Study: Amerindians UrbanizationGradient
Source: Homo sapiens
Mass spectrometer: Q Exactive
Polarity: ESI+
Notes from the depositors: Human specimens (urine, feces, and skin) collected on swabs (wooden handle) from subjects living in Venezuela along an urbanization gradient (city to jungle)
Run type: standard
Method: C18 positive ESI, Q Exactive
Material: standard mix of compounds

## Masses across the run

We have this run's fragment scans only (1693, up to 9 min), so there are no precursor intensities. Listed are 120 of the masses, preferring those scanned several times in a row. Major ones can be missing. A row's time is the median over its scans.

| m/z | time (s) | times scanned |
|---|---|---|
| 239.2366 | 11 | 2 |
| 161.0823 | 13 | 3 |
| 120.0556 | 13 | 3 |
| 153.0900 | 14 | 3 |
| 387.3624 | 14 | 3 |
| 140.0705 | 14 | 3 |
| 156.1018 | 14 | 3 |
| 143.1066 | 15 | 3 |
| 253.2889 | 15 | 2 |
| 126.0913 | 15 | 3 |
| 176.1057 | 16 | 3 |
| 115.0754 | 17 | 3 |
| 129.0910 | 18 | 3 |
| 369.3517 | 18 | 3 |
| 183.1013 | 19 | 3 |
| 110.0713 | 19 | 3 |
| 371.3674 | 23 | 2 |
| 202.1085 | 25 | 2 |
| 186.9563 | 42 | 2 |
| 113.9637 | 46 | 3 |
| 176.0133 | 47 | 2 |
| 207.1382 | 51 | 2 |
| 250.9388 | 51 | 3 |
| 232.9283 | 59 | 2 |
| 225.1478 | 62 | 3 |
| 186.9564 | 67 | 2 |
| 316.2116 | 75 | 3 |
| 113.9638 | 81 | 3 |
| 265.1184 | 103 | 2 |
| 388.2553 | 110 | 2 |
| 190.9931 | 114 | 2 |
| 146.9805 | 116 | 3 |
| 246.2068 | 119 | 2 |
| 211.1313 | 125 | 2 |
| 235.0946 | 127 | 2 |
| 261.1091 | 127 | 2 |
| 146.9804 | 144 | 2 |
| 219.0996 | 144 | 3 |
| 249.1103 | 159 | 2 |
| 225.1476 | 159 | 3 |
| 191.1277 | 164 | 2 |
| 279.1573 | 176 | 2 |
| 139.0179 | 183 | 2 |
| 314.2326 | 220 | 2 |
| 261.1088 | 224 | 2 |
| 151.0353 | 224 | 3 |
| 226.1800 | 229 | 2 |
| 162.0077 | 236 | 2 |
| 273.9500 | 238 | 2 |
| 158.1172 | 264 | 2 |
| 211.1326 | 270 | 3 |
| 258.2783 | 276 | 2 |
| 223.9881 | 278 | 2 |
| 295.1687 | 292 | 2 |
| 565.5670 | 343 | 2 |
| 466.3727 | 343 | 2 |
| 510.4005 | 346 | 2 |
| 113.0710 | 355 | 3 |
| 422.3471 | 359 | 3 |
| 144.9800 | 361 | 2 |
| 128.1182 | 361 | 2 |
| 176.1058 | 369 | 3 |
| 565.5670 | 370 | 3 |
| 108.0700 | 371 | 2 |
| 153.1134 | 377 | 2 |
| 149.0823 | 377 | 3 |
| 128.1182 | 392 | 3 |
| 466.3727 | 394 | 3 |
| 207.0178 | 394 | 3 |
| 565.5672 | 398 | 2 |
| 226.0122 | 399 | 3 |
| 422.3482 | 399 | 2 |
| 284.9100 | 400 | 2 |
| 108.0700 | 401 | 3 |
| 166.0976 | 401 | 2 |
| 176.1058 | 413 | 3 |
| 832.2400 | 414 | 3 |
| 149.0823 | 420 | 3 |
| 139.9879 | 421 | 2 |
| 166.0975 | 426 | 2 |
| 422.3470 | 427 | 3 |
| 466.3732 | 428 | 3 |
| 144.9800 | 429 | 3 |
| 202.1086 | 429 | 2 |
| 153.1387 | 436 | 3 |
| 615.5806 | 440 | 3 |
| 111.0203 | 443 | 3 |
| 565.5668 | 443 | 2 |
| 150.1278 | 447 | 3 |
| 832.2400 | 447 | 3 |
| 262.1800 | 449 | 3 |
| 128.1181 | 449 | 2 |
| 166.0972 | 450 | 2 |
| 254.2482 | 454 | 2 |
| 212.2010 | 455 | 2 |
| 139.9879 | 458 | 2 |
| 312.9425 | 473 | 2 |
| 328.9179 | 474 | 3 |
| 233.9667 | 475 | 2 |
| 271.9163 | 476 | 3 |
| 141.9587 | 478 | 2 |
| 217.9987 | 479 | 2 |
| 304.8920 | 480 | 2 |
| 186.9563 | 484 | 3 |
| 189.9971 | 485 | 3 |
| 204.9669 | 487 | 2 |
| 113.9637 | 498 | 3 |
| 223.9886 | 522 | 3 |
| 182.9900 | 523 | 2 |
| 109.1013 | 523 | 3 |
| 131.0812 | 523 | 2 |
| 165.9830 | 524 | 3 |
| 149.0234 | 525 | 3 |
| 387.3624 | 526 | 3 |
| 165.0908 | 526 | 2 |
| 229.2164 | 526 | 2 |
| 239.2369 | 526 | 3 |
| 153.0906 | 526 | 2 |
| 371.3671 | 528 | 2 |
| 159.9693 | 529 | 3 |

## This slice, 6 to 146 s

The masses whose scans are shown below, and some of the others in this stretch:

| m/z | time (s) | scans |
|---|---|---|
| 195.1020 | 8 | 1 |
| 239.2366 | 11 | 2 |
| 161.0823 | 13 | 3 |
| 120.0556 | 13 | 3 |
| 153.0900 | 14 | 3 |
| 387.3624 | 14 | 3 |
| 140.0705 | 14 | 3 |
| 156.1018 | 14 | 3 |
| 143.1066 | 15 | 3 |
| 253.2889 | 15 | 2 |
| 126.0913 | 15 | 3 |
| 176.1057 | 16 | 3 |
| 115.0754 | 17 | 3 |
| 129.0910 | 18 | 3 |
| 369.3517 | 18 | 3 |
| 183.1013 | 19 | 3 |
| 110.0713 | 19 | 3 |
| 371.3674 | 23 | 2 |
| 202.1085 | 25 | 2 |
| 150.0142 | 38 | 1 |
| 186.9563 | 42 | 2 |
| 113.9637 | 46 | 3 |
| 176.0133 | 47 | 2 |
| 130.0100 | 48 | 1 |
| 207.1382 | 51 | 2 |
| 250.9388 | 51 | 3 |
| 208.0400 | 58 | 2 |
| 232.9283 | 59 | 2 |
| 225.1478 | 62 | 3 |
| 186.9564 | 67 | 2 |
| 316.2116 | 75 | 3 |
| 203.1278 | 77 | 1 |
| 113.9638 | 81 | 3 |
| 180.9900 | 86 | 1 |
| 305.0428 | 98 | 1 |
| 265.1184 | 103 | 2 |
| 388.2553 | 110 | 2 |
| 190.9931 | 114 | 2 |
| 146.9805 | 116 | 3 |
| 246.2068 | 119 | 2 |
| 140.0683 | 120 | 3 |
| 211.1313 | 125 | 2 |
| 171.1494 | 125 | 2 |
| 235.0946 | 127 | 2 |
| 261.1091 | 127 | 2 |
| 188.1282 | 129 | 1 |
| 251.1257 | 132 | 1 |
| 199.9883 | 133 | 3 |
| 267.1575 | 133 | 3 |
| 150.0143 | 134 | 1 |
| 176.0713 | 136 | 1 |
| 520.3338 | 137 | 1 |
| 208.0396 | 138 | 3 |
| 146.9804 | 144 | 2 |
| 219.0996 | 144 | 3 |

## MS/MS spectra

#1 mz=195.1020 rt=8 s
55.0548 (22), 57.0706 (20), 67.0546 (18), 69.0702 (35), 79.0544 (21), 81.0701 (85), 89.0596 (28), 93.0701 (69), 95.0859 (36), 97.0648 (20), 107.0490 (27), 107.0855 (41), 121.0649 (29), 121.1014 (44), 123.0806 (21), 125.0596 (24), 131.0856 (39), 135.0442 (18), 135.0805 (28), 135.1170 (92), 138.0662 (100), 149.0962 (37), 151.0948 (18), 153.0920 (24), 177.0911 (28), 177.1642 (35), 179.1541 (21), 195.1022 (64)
Ion C11H15O3+, likely [M+H]+ of C11H14O3; structure open. (p = 0.92).
Assigned peaks: m/z 55.0548 C4H7+ | m/z 57.0706 C4H9+ | m/z 67.0546 C5H7+ | m/z 69.0702 C5H9+ | m/z 79.0544 C6H7+ | m/z 81.0701 C6H9+ | m/z 93.0701 C7H9+ | m/z 95.0859 C7H11+ | m/z 97.0648 C6H9O+ | m/z 107.0490 C7H7O+ | m/z 107.0855 C8H11+ | m/z 121.0649 C8H9O+ | m/z 121.1014 C9H13+ | m/z 123.0806 C8H11O+ | m/z 125.0596 C7H9O2+ | m/z 131.0856 C10H11+ | m/z 135.0442 C8H7O2+ | m/z 135.0805 C9H11O+ | m/z 149.0962 C10H13O+ | m/z 153.0920 C9H13O2+ | m/z 177.0911 C11H13O2+ | m/z 195.1022 C11H15O3+ precursor

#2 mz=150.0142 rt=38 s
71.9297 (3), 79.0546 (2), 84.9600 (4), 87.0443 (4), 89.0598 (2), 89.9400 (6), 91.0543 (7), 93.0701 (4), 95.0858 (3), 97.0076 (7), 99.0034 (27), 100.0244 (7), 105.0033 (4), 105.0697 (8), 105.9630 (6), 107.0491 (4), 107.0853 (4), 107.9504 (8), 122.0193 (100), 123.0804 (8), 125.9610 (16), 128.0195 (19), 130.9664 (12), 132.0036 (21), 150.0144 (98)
Mass differences fit H2O to 132.0036, CO to 122.0193. No formula scored well. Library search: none.

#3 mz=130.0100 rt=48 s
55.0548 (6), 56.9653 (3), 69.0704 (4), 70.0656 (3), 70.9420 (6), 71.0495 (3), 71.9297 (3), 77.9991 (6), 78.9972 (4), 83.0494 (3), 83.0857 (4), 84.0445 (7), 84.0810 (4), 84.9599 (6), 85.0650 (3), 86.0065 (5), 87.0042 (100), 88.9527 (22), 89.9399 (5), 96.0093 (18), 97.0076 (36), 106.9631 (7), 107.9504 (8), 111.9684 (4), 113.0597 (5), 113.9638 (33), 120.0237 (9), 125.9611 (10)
Mass differences fit HNCO to 87.0042. No formula scored well. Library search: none.

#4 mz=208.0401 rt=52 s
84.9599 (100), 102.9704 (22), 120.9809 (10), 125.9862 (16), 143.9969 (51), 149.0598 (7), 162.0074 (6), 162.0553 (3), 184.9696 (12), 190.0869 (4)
Probably not a sample metabolite as such: calcium adduct ion, CaC7H10N3O2+. (p = 0.80)

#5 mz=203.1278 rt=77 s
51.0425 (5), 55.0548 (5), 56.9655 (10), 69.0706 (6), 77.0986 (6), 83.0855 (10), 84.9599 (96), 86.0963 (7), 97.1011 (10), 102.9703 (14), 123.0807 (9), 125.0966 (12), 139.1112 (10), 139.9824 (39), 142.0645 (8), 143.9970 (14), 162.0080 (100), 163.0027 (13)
Composition C10H19O4+; not identified further. This ion alone may not settle the call. Much of the strong signal is not assigned to this ion.

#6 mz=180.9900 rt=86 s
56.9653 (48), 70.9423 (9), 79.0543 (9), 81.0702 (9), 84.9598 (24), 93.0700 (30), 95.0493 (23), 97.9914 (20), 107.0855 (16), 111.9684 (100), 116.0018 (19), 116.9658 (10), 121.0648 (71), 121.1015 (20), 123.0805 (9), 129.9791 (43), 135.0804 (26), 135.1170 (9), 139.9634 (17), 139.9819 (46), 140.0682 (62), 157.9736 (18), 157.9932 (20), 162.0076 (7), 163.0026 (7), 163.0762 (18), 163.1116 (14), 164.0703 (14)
No formula scored well. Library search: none.

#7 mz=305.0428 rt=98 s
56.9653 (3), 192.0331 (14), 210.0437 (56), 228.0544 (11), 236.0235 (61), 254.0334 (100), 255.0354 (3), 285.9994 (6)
Tentative formulas, best first: C11H14O8P+ 0.14. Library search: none.

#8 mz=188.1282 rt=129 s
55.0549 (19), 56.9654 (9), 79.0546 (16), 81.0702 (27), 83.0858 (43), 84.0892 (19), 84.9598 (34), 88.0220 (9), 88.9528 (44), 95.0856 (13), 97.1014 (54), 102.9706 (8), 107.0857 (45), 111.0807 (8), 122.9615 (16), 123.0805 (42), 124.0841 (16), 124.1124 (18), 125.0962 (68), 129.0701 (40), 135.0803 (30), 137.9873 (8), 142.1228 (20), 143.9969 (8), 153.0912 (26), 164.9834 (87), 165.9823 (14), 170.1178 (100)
Composition C9H18NO3+; not identified further. (p = 0.99).
Assigned peaks: m/z 55.0549 C4H7+ | m/z 79.0546 C6H7+ | m/z 81.0702 C6H9+ | m/z 83.0858 C6H11+ | m/z 95.0856 C7H11+ | m/z 97.1014 C7H13+ | m/z 107.0857 C8H11+ | m/z 111.0807 C7H11O+ | m/z 123.0805 C8H11O+ | m/z 124.1124 C8H14N+ | m/z 125.0962 C8H13O+ | m/z 135.0803 C9H11O+ | m/z 142.1228 C8H16NO+ | m/z 153.0912 C9H13O2+ | m/z 170.1178 C9H16NO2+
Chance of each structure for C9H17NO3 [M+H]+: 9-amino-9-oxononanoic acid, NC(=O)CCCCCCCC(=O)O, p=11% | other, p=89%

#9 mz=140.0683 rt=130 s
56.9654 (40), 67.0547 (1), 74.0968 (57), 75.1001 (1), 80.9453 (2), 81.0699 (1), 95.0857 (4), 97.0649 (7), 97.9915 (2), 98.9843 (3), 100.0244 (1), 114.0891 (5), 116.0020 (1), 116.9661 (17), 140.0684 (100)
No formula scored well. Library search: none.

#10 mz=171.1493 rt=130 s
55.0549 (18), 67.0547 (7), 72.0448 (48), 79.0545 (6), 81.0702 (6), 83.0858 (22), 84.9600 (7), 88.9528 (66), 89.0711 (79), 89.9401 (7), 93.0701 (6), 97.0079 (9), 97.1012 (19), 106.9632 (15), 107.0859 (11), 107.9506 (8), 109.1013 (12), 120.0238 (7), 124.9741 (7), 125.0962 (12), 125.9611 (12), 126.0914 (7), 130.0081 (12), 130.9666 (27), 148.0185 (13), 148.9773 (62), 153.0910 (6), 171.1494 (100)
Ion C9H19N2O+, likely [M+H]+ of C9H18N2O; structure open. (p = 0.76).
Assigned peaks: m/z 55.0549 C4H7+ | m/z 67.0547 C5H7+ | m/z 72.0448 C3H6NO+ | m/z 79.0545 C6H7+ | m/z 81.0702 C6H9+ | m/z 83.0858 C6H11+ | m/z 89.0711 C3H9N2O+ | m/z 93.0701 C7H9+ | m/z 97.1012 C7H13+ | m/z 107.0859 C8H11+ | m/z 109.1013 C8H13+ | m/z 125.0962 C8H13O+ | m/z 126.0914 C7H12NO+ | m/z 171.1494 C9H19N2O+ precursor
Chance of each structure for C9H18N2O [M+H]+: 3-Cyclohexyl-1,1-dimethylurea, CN(C)C(=O)NC1CCCCC1, p=14% | other, p=86%

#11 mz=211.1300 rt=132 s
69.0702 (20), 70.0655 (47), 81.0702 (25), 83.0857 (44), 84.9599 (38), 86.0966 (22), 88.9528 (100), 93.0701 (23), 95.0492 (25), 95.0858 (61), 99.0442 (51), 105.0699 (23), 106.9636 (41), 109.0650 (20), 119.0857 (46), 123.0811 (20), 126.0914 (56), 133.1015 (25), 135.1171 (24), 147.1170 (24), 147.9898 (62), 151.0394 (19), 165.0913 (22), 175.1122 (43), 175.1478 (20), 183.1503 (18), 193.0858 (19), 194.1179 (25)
Low-mass fragments fit 83.0857 C6H11+, 69.0702 C5H9+. No formula scored well. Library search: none.

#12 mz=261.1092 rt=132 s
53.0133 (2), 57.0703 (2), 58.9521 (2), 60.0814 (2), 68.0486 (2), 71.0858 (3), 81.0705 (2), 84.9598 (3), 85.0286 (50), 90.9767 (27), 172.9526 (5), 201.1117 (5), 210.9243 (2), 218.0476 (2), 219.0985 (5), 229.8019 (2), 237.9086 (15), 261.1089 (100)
Best ion formula, uncertain: C13H18NaO4+. This spectrum alone may not be enough to confirm it. (p = 0.63).
Assigned peaks: m/z 57.0703 C4H9+ | m/z 71.0858 C5H11+ | m/z 85.0286 C4H5O2+ | m/z 201.1117 C10H17O4+ | m/z 219.0985 C11H16NaO3+ | m/z 261.1089 C13H18NaO4+ precursor

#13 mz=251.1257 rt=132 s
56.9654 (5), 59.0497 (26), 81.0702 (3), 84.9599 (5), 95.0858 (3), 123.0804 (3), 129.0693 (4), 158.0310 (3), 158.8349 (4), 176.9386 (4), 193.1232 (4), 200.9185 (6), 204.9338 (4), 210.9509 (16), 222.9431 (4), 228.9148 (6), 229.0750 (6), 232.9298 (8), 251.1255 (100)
Best ion formula, uncertain: C12H20NaO4+. A better scan would help confirm this.

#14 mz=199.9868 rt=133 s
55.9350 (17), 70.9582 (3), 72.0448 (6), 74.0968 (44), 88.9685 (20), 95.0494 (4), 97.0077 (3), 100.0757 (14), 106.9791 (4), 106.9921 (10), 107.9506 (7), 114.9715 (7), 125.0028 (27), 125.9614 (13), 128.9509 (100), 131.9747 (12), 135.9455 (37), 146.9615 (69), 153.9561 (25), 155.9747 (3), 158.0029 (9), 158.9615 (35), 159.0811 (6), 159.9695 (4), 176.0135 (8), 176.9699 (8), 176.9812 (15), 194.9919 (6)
Likely inorganic or metal-containing ion. (p = 0.80)

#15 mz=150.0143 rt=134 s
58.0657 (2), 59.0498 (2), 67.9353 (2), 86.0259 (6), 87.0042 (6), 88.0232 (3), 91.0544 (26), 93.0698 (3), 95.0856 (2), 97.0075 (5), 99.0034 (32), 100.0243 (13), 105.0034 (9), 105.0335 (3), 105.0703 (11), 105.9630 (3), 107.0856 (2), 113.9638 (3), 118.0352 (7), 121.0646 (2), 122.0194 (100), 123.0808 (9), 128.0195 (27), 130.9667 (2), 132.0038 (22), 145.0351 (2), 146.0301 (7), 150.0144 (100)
Mass differences fit H2O to 132.0038, CO to 122.0194. No formula scored well. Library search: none.

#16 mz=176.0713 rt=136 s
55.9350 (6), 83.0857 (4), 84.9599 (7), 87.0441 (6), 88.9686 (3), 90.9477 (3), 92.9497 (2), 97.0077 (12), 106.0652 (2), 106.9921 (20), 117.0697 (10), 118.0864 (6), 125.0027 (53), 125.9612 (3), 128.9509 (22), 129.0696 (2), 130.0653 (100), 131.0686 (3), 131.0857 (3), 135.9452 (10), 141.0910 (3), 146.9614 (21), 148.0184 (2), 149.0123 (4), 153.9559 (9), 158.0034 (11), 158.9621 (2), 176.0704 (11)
Tentatively Indole-3-acetic acid, O=C(O)Cc1c[nH]c2ccccc12 (C10H9NO2, [M+H]+). Much of the strong signal is not assigned to this ion.

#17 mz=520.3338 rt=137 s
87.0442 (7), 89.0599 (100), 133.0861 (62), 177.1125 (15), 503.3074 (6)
Neutral formula C22H46O12 ([M+NH4]+); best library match undecaethylene glycol, SMILES OCCOCCOCCOCCOCCOCCOCCOCCOCCOCCOCCO.
Assigned peaks: m/z 87.0442 C4H7O2+ | m/z 89.0599 C4H9O2+ (piece *CCOCCO) | m/z 133.0861 C6H13O3+ (piece *CCOCCOCCO) | m/z 177.1125 C8H17O4+ (piece *CCOCCOCCOCCO) | m/z 503.3074 C22H47O12+

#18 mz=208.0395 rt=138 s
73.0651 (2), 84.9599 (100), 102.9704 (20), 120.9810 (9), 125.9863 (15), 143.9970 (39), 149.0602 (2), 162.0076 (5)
Probably not a sample metabolite as such: calcium adduct ion, CaC7H10N3O2+. (p = 0.80)

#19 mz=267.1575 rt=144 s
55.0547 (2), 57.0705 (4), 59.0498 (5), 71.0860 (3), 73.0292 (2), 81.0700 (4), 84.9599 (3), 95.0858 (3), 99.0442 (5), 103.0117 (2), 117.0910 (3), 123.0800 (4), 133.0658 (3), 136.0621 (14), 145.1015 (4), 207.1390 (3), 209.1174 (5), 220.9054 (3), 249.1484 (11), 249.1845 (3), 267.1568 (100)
Mass differences fit H2O to 249.1484. Low-mass fragments fit 145.1015 C11H13+, 136.0621 C5H6N5+, 117.0910 C6H13O2+, 99.0442 C5H7O2+, 95.0858 C7H11+, 81.0700 C6H9+, 73.0292 C3H5O2+, 71.0860 C5H11+, 59.0498 C3H7O+, 57.0705 C4H9+, 55.0547 C4H7+. No formula scored well. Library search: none.

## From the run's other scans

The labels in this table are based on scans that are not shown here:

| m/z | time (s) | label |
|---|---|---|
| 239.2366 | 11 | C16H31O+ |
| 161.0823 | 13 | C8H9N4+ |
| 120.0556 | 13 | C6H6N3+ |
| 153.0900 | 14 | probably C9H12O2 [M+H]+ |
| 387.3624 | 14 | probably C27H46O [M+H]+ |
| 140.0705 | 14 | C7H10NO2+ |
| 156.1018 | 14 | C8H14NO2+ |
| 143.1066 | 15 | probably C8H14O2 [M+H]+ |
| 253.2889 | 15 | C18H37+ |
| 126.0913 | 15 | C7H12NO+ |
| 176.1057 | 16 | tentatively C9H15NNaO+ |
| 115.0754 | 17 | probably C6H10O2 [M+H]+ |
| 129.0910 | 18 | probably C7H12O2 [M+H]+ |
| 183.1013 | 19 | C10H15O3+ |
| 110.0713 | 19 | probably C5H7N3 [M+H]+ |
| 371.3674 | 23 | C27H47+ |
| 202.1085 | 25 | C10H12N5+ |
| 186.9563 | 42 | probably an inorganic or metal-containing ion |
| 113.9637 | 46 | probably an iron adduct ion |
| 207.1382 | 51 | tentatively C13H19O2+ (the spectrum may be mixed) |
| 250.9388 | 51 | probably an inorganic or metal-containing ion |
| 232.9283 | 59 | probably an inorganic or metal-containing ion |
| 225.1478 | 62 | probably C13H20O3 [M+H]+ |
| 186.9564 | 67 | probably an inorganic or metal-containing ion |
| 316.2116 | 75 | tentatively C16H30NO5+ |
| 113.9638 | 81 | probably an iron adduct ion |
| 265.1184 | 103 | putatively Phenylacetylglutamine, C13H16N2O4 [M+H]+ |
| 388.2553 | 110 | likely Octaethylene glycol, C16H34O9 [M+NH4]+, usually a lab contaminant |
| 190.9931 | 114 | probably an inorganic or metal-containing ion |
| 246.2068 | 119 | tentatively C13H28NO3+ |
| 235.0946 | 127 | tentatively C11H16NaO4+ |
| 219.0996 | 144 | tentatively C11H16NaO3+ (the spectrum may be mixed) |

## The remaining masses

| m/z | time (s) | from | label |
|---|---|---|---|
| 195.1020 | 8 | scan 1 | probably C11H14O3 [M+H]+ |
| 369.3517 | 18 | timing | probably [M+H-H2O]+ of the molecule that gives 387.3624 (C27H46O) |
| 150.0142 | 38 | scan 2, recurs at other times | unknown (perhaps background, or a peak's tail) |
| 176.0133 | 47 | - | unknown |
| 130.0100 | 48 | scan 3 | unknown |
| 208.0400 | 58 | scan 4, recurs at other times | probably a calcium adduct ion (perhaps background, or a peak's tail) |
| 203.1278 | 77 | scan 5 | probably C10H19O4+ (the spectrum may be mixed) |
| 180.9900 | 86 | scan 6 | unknown |
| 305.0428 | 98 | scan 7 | unknown |
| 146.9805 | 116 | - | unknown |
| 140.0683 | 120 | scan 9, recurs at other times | unknown (perhaps background, or a peak's tail) |
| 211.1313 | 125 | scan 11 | unknown |
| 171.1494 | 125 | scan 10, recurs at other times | probably C9H18N2O [M+H]+ (perhaps background, or a peak's tail) |
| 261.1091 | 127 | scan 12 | tentatively C13H18NaO4+ |
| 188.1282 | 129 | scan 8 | C9H18NO3+ |
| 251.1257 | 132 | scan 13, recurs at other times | tentatively C12H20NaO4+ (perhaps background, or a peak's tail) |
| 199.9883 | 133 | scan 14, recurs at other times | probably an inorganic or metal-containing ion (perhaps background, or a peak's tail) |
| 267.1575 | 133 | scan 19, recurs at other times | unknown (perhaps background, or a peak's tail) |
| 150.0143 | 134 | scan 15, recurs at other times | unknown (perhaps background, or a peak's tail) |
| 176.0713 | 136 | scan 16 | tentatively Indole-3-acetic acid, C10H9NO2 [M+H]+ (the spectrum may be mixed) |
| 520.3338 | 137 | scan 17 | putatively undecaethylene glycol, C22H46O12 [M+NH4]+, usually a lab contaminant |
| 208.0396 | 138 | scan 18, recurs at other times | probably a calcium adduct ion (perhaps background, or a peak's tail) |
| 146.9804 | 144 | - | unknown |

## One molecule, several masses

- At 14 s, 2 masses probably come from one molecule, C27H46O: 387.3624 [M+H]+ and 369.3517 [M+H-H2O]+.